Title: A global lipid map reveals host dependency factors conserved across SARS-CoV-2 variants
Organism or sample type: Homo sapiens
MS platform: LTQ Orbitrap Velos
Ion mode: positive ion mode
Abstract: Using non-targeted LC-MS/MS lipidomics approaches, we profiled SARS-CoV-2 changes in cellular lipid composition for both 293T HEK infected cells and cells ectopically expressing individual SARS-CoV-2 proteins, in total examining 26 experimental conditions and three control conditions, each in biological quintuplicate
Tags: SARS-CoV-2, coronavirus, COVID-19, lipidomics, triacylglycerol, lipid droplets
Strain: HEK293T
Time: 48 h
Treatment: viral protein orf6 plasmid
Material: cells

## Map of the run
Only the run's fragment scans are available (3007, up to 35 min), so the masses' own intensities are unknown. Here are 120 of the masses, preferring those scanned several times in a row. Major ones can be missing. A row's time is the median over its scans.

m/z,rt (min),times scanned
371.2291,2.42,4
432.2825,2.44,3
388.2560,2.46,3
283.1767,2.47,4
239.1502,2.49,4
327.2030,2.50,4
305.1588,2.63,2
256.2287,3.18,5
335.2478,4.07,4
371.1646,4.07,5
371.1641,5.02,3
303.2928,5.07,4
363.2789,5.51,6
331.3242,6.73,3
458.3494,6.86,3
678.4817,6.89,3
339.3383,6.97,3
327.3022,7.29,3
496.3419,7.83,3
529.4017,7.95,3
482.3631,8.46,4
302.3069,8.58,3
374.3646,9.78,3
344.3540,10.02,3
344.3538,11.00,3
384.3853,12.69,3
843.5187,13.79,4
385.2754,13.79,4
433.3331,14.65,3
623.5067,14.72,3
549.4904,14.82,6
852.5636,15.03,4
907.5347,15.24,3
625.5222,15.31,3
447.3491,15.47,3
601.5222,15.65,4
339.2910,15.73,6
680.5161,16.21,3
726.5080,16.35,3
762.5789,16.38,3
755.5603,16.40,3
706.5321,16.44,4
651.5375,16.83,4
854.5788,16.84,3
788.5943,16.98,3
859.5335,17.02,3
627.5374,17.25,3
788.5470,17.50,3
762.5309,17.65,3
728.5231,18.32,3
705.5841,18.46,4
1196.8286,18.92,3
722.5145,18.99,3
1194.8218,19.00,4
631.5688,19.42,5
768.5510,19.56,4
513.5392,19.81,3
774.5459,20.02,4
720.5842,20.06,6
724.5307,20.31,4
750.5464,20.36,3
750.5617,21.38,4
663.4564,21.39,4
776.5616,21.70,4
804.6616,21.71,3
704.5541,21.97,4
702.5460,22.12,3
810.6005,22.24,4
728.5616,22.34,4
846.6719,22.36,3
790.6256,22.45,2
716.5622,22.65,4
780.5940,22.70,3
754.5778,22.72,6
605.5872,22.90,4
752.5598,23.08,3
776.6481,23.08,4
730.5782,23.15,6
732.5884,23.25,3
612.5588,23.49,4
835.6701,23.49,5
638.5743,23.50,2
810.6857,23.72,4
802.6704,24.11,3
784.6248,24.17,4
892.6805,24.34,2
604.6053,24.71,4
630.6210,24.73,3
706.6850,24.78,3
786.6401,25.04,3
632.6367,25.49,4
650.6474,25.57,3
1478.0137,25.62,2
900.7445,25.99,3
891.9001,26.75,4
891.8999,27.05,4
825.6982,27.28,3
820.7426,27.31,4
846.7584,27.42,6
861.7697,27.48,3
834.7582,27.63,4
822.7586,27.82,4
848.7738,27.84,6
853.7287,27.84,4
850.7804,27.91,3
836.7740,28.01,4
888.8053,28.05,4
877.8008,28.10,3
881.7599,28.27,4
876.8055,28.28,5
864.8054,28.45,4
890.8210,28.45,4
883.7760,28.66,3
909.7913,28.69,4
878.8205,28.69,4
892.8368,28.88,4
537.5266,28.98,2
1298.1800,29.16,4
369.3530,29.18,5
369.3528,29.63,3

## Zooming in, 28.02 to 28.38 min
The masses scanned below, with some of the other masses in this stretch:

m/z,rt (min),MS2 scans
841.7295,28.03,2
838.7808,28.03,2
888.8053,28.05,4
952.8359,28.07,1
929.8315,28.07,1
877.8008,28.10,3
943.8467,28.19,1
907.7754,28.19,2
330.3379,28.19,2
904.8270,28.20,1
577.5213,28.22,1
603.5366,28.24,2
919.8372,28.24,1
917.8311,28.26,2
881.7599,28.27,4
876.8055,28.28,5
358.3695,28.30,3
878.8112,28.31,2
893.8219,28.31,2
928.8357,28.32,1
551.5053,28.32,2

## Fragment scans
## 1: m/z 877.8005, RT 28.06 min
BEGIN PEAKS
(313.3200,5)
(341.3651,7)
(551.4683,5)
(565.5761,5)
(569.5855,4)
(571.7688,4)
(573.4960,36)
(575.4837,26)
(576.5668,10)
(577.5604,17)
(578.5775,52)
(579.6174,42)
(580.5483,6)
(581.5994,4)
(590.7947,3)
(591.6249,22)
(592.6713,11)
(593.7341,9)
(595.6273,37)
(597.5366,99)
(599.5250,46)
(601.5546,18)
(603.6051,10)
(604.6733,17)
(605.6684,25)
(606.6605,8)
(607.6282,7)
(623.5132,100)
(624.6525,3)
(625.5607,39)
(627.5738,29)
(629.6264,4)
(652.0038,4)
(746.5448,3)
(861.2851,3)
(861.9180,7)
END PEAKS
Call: Best ion formula, uncertain: C54H105N2O6+. This scan alone may not settle the call.

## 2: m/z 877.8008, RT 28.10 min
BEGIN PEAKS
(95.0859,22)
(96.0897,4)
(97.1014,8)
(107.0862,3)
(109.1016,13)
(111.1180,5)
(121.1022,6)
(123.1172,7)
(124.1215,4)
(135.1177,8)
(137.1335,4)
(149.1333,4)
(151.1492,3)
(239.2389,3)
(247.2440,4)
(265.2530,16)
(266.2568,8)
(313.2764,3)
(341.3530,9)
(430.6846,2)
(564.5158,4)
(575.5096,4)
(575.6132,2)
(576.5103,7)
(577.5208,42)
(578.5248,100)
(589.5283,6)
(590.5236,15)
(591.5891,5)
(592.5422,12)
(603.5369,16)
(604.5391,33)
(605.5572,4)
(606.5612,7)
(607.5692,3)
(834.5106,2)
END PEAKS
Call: Best ion formula, uncertain: C54H105N2O6+. This ion alone may not settle the call.

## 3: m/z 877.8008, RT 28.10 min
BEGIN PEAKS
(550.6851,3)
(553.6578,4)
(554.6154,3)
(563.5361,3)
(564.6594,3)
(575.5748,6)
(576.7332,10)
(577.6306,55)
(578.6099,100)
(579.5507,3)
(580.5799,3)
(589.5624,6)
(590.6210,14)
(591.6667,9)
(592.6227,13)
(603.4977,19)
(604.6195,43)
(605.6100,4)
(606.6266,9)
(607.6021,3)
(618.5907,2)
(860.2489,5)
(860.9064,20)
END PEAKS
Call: Best ion formula, uncertain: C54H105N2O6+. This ion alone may not settle the call.

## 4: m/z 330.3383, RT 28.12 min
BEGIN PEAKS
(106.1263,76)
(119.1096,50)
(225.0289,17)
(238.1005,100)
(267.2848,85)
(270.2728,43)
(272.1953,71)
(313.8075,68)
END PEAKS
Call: Best ion formula, uncertain: C20H44NO2+. Much of the strong signal is not assigned to this ion.

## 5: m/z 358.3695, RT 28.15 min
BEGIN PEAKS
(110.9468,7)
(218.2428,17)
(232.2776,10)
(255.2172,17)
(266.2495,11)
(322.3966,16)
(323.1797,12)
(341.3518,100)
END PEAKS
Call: Best ion formula, uncertain: C22H48NO2+.

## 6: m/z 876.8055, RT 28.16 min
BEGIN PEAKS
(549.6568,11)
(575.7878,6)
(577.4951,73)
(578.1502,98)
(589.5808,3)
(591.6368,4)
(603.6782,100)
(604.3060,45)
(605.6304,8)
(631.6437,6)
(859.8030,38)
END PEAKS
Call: Best ion formula, uncertain: C55H106NO6+. Much of the strong signal is not assigned to this ion.

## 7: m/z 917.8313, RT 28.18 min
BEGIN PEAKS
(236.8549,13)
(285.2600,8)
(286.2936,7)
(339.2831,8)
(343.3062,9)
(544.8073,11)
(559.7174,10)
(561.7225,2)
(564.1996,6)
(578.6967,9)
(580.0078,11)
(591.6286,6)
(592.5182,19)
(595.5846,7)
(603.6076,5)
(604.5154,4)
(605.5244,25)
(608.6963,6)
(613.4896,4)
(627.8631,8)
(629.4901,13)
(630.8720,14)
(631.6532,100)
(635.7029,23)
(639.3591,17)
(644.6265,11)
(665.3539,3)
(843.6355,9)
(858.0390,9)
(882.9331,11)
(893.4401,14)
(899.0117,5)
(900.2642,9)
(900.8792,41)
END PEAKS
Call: Best ion formula, uncertain: C57H109N2O6+. This ion alone may not settle the call.

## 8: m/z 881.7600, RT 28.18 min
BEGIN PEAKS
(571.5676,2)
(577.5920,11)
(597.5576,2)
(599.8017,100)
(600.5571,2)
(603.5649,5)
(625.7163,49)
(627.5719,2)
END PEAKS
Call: Ion formula C55H102NaO6+; adduct and structure open. This scan alone may not settle the call.

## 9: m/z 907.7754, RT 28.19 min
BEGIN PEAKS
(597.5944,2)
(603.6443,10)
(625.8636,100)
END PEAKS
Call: Ion formula C57H104NaO6+; adduct and structure open. This scan alone may not settle the call. Much of the strong signal is not assigned to this ion.

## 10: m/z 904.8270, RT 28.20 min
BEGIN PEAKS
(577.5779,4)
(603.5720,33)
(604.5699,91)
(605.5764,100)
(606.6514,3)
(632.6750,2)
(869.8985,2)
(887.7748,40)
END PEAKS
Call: Ion formula C57H108NO6+; adduct and structure open. Class: Glycerolipids. What was isolated is the M+2 isotope of that ion.

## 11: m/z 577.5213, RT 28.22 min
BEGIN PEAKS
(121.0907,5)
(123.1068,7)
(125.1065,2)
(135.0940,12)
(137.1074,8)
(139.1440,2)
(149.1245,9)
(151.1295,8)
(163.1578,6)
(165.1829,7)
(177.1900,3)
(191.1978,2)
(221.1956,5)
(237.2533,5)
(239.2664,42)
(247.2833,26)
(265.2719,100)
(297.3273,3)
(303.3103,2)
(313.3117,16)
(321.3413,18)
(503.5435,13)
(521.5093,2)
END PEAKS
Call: Ion formula C37H69O4+; adduct and structure open. This scan alone may not settle the call. Much of the strong signal is not assigned to this ion.

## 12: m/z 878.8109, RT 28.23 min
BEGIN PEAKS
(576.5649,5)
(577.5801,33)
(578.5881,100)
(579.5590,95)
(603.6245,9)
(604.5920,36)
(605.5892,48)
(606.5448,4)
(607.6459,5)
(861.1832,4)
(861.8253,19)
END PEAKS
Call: Best ion formula, uncertain: C55H106NO6+. What was isolated is the M+2 isotope of that ion.

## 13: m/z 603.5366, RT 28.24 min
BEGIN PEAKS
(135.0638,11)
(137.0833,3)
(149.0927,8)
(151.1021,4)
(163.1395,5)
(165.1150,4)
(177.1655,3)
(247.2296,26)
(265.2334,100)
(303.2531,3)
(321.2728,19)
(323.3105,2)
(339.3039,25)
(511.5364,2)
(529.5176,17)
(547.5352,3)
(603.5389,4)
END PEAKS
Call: Ion formula C39H71O4+; adduct and structure open. This scan alone may not settle the call. Much of the strong signal is not assigned to this ion.

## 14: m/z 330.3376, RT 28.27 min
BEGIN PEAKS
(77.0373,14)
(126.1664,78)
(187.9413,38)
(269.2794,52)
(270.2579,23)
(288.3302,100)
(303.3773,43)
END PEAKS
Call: Ion formula C20H44NO2+; adduct and structure open. This scan alone may not settle the call. Much of the strong signal is not assigned to this ion.

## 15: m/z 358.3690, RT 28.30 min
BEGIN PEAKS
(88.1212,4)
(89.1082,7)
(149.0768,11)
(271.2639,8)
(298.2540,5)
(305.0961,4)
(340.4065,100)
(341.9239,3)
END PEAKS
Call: Best ion formula, uncertain: C22H48NO2+. Much of the strong signal is not assigned to this ion.

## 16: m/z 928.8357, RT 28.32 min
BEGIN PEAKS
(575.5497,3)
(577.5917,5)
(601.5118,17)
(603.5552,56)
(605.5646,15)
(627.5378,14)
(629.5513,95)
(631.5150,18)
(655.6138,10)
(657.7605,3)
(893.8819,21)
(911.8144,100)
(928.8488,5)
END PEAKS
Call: Ion formula C59H110NO6+; adduct and structure open.

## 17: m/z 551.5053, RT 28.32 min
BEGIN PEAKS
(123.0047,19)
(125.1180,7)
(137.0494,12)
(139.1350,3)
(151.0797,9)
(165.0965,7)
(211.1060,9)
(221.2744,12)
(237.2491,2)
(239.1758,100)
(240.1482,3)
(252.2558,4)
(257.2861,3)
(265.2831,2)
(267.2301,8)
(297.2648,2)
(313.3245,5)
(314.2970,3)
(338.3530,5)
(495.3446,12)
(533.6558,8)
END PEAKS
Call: Ion formula C35H67O4+; adduct and structure open. This scan alone may not settle the call.

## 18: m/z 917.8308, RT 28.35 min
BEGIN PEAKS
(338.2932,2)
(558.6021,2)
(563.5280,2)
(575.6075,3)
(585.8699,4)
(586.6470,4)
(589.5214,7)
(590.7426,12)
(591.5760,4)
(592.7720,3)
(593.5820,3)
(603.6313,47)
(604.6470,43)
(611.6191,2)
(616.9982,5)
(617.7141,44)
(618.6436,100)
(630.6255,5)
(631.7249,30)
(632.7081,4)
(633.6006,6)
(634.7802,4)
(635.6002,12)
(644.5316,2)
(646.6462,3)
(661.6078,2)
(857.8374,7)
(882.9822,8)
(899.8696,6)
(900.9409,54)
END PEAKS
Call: Best ion formula, uncertain: C57H109N2O6+. This ion alone may not settle the call.

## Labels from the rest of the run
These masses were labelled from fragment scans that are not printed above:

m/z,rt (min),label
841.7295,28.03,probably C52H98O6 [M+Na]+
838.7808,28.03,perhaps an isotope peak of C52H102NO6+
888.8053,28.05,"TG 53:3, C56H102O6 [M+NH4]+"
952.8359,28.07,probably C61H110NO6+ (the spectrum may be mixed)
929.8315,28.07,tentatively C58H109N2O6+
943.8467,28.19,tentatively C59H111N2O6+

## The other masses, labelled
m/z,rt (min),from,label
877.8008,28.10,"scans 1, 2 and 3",tentatively C54H105N2O6+
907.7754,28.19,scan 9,probably C57H104NaO6+ (the spectrum may be mixed)
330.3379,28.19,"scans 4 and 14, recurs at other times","tentatively C20H44NO2+ (the spectrum may be mixed) (perhaps background, or a peak's tail)"
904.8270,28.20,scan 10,perhaps an isotope peak of C57H108NO6+
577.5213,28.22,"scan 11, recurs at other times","probably C37H69O4+ (the spectrum may be mixed) (perhaps background, or a peak's tail)"
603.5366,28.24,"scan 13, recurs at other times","probably C39H71O4+ (the spectrum may be mixed) (perhaps background, or a peak's tail)"
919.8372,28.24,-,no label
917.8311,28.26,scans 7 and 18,tentatively C57H109N2O6+
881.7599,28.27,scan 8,probably C55H102NaO6+
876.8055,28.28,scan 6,tentatively C55H106NO6+ (the spectrum may be mixed)
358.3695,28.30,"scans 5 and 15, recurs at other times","tentatively C22H48NO2+ (perhaps background, or a peak's tail)"
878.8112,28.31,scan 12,perhaps an isotope peak of C55H106NO6+
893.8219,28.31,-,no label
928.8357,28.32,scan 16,probably C59H110NO6+
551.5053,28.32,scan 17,probably C35H67O4+